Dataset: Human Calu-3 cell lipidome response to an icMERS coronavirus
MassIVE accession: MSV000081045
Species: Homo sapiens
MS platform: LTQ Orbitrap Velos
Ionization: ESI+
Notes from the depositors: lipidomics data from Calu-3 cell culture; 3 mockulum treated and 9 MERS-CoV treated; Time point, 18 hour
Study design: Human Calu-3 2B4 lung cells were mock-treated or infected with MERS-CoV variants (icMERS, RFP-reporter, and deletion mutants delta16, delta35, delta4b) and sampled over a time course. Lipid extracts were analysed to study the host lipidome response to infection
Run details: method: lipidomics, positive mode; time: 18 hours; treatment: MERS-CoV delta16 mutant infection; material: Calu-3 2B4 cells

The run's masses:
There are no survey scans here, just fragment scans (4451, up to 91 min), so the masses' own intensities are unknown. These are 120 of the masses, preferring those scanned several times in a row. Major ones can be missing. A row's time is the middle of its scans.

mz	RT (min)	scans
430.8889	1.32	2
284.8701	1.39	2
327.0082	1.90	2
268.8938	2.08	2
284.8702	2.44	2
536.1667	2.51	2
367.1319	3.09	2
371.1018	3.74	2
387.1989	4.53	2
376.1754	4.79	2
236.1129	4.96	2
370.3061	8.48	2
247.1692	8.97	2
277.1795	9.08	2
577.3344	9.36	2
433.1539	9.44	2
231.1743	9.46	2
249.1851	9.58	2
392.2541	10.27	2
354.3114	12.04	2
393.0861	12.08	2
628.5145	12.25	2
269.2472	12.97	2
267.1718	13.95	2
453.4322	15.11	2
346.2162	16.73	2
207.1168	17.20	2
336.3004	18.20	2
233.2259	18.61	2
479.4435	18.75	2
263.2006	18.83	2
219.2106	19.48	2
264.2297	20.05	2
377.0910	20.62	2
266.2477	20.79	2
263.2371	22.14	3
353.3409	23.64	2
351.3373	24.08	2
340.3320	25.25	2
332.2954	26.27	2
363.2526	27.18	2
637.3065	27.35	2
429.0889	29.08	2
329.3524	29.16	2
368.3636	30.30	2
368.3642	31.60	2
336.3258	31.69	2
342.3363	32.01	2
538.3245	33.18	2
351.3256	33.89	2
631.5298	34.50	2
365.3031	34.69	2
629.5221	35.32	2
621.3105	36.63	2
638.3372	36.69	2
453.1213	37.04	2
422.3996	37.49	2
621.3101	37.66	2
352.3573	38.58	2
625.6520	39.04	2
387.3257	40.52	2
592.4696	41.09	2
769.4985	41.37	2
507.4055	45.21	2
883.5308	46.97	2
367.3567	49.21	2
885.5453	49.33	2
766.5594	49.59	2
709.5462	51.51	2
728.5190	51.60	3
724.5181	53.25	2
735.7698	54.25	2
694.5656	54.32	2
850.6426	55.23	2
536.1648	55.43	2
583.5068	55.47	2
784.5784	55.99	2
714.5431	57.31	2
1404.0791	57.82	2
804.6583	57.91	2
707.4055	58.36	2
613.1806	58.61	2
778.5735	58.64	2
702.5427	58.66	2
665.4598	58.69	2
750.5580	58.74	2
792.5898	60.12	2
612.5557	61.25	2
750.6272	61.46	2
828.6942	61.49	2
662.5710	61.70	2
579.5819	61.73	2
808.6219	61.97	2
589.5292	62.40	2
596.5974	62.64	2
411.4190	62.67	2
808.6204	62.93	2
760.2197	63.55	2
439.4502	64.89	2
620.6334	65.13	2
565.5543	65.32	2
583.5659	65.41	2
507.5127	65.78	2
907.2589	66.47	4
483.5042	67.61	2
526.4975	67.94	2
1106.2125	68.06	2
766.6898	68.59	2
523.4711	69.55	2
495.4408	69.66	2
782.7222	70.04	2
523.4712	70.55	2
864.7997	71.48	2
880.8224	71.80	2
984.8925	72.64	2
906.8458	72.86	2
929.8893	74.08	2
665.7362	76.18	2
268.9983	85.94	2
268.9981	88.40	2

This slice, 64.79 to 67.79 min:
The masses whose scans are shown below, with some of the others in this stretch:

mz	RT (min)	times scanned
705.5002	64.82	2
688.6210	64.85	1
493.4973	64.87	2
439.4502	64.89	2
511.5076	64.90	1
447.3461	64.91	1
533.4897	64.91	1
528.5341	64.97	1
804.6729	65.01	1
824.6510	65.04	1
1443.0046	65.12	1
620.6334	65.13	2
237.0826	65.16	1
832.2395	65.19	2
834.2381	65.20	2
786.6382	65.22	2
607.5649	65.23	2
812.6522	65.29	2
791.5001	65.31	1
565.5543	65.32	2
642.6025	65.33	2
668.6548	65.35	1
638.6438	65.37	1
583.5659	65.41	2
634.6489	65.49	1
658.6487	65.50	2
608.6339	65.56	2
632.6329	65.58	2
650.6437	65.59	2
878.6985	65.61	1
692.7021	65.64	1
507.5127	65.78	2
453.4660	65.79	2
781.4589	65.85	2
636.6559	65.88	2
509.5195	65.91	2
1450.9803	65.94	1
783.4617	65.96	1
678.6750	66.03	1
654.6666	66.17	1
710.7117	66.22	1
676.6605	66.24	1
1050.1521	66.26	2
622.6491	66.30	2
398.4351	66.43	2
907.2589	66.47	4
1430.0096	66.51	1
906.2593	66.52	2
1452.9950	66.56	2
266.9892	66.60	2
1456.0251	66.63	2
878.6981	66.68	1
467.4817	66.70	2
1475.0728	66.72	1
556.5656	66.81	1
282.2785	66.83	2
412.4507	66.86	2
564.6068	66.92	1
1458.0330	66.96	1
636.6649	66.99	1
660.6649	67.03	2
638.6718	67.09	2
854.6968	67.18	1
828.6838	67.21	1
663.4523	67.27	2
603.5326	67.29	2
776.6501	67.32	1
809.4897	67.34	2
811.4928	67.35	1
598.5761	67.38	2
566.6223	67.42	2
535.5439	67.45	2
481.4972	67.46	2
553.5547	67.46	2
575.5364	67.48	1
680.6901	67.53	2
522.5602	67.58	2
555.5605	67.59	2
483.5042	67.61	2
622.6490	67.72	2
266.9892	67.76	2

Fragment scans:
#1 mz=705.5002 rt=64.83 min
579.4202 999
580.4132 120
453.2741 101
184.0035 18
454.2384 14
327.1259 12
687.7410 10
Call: Tentative composition C45H70O4P+. This scan alone may not settle the call. Much of the strong signal is not assigned to this ion.

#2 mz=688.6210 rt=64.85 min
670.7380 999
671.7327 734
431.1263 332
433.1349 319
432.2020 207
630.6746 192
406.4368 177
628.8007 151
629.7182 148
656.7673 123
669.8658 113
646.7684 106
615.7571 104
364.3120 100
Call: Likely inorganic or metal-containing ion.

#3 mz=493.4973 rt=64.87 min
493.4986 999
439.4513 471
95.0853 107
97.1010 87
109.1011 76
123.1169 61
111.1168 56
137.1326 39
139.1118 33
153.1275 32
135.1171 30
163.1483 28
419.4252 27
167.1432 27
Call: Tentative composition C33H65O2+. This scan alone may not settle the call.

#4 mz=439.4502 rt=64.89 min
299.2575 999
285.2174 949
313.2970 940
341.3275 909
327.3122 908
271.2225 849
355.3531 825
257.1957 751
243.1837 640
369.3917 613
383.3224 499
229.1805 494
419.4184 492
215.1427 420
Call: Tentative composition C29H59O2+. This scan alone may not settle the call. Much of the strong signal is not assigned to this ion.

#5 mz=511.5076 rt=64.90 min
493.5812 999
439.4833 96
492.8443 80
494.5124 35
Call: Ion formula C33H67O3+; adduct and structure open. This scan alone may not settle the call. Much of the strong signal is not assigned to this ion.

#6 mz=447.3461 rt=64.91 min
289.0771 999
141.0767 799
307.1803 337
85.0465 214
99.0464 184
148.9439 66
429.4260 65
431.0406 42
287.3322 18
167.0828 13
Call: Tentative composition C28H47O4+. This scan alone may not settle the call. Much of the strong signal is not assigned to this ion.

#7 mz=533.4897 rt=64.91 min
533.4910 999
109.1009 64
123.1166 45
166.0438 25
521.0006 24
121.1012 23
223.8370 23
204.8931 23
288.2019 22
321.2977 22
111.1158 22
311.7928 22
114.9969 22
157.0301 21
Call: Ion formula C33H66NaO3+; adduct and structure open. Another ion of the same compound would help confirm this.

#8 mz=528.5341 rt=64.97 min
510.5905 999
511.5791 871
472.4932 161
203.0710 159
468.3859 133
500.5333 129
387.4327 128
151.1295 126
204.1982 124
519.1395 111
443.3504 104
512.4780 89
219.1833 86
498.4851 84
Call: Tentative composition C33H70NO3+. This scan alone may not settle the call. Much of the strong signal is not assigned to this ion.

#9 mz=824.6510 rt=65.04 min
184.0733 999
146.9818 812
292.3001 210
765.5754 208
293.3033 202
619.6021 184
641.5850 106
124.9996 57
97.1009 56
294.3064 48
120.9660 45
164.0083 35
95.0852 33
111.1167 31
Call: Tentative composition C46H92NNaO7P+. Likely class: Glycerophospholipids.

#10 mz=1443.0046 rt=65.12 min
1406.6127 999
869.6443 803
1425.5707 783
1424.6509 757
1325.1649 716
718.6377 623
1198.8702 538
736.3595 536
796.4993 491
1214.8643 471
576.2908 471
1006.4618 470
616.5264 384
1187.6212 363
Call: Tentative composition C79H146NO17P2+. Much of the strong signal is not assigned to this ion.

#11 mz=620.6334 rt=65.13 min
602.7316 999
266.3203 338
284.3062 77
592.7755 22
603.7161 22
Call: Ion formula C41H82NO2+; adduct and structure open. This scan alone may not settle the call. Much of the strong signal is not assigned to this ion.

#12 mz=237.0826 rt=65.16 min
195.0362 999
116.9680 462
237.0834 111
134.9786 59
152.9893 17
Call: Likely inorganic or metal-containing ion.

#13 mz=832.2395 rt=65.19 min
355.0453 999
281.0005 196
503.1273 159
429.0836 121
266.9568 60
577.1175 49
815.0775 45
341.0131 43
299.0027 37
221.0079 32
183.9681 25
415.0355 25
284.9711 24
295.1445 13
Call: Likely siloxane background ion. This scan alone may not settle the call.

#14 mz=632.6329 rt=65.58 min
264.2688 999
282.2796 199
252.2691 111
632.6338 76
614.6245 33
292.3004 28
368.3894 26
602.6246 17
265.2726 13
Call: Ion formula C42H82NO2+; adduct and structure open. Likely class: Sphingolipids.

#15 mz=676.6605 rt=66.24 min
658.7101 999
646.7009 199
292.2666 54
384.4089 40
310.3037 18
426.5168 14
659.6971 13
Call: Likely inorganic or metal-containing ion. This scan alone may not settle the call.

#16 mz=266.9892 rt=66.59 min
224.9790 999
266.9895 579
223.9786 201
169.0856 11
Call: Likely inorganic or metal-containing ion.

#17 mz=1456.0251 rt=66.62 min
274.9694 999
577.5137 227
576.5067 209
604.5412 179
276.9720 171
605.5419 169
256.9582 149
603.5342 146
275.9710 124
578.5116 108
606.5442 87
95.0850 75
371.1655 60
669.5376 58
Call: Tentative composition C81H149O17P2+. Another ion of the same compound would help confirm this.

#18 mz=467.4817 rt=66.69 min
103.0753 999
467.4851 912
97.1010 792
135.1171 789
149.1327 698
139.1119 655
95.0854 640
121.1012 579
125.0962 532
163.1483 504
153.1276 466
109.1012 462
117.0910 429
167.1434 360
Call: Ion C31H63O2+, likely [M+H]+ of C31H62O2; structure open. Likely class: Fatty Acyls.
Ranked candidates for C31H62O2 [M+H]+: Methyl triacontanoate, CCCCCCCCCCCCCCCCCCCCCCCCCCCCCC(=O)OC: 12%; not listed: 88%

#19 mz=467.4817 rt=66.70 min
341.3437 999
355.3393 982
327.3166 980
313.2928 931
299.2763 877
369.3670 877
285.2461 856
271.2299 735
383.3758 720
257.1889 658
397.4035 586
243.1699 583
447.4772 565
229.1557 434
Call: Tentative composition C31H63O2+. This scan alone may not settle the call. Much of the strong signal is not assigned to this ion.

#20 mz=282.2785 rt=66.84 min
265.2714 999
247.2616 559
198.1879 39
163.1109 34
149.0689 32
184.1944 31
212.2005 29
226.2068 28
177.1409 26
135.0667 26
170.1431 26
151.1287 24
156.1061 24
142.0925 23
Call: Tentative composition C18H36NO+. Much of the strong signal is not assigned to this ion.

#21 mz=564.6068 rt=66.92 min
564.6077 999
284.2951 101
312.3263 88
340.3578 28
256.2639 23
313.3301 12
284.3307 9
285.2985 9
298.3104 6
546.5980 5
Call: Ion C38H78NO+, likely [M+H]+ of C38H77NO; structure open.
Ranked candidates for C38H77NO [M+H]+: N-octadecylicosanamide, CCCCCCCCCCCCCCCCCCCC(=O)NCCCCCCCCCCCCCCCCCC: 28%; CCCCCCCCCCCCCCCCCCCCNC(=O)CCCCCCCCCCCCCCCCC (in silico): 8%; N-docosylhexadecanamide, CCCCCCCCCCCCCCCCCCCCCCNC(=O)CCCCCCCCCCCCCCC: 7%; not listed: 57%

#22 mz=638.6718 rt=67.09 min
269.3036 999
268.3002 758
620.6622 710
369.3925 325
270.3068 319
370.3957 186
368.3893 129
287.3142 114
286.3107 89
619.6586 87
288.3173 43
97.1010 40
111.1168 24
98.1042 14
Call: Tentative composition C42H86NO2+. What was isolated is the M+2 isotope of that ion.

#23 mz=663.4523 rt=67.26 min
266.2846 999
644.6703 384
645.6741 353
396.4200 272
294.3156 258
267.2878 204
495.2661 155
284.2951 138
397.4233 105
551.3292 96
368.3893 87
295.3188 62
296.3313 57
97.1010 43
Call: Ion formula C42H64O4P+; adduct and structure open. This scan alone may not settle the call. Much of the strong signal is not assigned to this ion.

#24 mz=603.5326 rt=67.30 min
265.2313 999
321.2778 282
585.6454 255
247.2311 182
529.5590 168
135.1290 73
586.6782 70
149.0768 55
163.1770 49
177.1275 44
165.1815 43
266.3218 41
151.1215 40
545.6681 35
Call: Ion formula C39H71O4+; adduct and structure open. This scan alone may not settle the call.

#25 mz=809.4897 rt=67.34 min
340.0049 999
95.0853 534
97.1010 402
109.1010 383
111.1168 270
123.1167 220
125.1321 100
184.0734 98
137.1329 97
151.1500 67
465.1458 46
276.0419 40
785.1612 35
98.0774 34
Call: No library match. No confident formula. Low-mass fragments fit 123.1167 C9H15+, 111.1168 C8H15+, 109.1010 C8H13+, 97.1010 C7H13+, 95.0853 C7H11+.

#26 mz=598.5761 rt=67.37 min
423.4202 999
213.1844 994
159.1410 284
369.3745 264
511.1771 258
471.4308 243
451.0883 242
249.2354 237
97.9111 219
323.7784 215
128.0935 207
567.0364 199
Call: Tentative composition C37H76NO4+.

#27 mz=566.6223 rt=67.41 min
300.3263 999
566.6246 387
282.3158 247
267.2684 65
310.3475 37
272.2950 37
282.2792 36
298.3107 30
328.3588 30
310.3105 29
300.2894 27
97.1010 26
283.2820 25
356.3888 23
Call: Tentative composition C38H80NO+. This scan alone may not settle the call.

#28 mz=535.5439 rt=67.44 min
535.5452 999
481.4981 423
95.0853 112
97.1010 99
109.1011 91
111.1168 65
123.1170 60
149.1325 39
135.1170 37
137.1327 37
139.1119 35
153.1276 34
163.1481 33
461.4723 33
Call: Likely inorganic or metal-containing ion. This scan alone may not settle the call.

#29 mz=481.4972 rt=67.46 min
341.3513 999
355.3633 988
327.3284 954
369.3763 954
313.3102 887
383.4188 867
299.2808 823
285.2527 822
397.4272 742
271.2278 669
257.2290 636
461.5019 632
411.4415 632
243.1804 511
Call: Tentative composition C32H65O2+. This scan alone may not settle the call. Much of the strong signal is not assigned to this ion.

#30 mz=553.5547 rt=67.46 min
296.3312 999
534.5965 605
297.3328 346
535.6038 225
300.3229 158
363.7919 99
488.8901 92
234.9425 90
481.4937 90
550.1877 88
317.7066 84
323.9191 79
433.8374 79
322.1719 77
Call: Likely inorganic or metal-containing ion. This scan alone may not settle the call.

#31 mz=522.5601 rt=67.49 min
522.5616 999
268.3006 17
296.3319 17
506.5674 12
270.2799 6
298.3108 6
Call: Formula only (level 4): C35H71NO, [M+H]+.

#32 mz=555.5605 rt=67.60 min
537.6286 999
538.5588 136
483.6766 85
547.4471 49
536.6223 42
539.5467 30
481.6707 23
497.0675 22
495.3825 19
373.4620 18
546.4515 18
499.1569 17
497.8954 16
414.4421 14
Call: Likely inorganic or metal-containing ion.

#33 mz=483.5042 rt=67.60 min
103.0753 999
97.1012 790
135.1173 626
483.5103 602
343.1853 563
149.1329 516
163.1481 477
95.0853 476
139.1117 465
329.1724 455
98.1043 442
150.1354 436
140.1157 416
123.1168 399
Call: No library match. No confident formula. Low-mass fragments fit 163.1481 C12H19+, 149.1329 C11H17+, 135.1173 C10H15+, 103.0753 C5H11O2+, 97.1012 C7H13+.

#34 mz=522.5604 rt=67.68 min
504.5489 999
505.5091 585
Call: Tentative composition C35H72NO+. This scan alone may not settle the call.

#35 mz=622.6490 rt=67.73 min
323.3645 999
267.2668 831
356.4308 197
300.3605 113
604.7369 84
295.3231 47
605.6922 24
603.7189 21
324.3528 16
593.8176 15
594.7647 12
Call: Tentative composition C41H84NO2+. This scan alone may not settle the call.

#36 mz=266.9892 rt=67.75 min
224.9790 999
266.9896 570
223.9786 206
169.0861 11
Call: Likely inorganic or metal-containing ion.

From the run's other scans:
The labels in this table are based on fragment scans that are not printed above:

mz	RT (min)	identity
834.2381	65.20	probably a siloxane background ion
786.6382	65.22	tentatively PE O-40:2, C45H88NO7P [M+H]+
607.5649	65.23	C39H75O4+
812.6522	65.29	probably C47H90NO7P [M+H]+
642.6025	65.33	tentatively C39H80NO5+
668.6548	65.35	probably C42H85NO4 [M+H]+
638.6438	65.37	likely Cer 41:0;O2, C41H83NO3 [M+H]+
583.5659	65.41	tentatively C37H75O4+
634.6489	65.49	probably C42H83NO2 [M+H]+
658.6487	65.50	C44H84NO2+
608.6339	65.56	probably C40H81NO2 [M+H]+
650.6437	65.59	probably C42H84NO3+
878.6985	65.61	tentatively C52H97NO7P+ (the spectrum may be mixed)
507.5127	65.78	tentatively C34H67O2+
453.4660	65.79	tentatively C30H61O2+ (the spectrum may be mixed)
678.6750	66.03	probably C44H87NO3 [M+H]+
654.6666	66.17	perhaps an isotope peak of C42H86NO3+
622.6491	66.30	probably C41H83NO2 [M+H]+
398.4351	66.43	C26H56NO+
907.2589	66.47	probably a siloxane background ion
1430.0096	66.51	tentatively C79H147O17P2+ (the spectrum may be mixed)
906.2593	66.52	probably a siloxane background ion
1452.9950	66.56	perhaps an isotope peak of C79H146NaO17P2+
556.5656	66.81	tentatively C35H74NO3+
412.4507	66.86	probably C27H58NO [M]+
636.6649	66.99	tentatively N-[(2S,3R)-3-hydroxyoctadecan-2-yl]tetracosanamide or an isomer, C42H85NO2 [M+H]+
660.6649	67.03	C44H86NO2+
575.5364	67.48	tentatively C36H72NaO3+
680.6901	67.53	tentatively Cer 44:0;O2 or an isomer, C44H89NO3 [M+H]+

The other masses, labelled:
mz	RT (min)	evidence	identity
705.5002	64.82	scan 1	tentatively C45H70O4P+ (the spectrum may be mixed)
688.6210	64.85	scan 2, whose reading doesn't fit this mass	unknown
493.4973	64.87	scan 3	tentatively C33H65O2+
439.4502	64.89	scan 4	tentatively C29H59O2+ (the spectrum may be mixed)
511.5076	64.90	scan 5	probably C33H67O3+ (the spectrum may be mixed)
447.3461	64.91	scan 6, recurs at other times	tentatively C28H47O4+ (the spectrum may be mixed) (perhaps background, or a peak's tail)
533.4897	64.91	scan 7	probably C33H66NaO3+
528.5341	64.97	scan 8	tentatively C33H70NO3+ (the spectrum may be mixed)
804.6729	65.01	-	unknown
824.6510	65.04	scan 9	tentatively C46H92NNaO7P+
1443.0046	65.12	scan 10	tentatively C79H146NO17P2+ (the spectrum may be mixed)
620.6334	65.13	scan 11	probably C41H82NO2+ (the spectrum may be mixed)
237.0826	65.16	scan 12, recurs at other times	probably an inorganic or metal-containing ion (perhaps background, or a peak's tail)
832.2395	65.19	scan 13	probably a siloxane background ion
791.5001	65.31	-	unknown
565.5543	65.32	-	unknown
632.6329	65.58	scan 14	C42H82NO2+
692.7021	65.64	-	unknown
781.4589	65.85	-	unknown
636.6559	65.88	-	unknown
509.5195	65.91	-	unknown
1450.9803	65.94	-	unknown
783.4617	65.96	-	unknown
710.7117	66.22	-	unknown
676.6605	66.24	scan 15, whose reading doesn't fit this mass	unknown
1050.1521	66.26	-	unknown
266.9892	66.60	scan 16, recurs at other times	probably an inorganic or metal-containing ion (perhaps background, or a peak's tail)
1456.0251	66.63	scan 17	tentatively C81H149O17P2+
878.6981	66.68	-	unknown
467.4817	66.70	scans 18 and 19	probably C31H62O2 [M+H]+
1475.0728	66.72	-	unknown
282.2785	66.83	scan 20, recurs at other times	tentatively C18H36NO+ (the spectrum may be mixed) (perhaps background, or a peak's tail)
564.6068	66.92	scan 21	probably C38H77NO [M+H]+
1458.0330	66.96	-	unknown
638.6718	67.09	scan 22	perhaps an isotope peak of C42H86NO2+
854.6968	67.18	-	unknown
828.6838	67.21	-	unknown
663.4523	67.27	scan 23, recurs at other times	probably C42H64O4P+ (the spectrum may be mixed) (perhaps background, or a peak's tail)
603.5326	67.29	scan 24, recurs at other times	probably C39H71O4+ (perhaps background, or a peak's tail)
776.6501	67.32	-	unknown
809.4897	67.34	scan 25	unknown
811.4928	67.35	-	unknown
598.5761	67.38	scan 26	tentatively C37H76NO4+
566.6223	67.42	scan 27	tentatively C38H80NO+
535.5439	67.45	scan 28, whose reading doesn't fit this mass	unknown
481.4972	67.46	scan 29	tentatively C32H65O2+ (the spectrum may be mixed)
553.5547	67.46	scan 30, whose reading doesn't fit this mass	unknown
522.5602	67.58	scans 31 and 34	probably C35H71NO [M+H]+
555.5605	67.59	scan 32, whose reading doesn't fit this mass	unknown
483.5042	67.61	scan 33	unknown
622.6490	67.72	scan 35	tentatively C41H84NO2+
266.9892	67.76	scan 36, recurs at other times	probably an inorganic or metal-containing ion (perhaps background, or a peak's tail)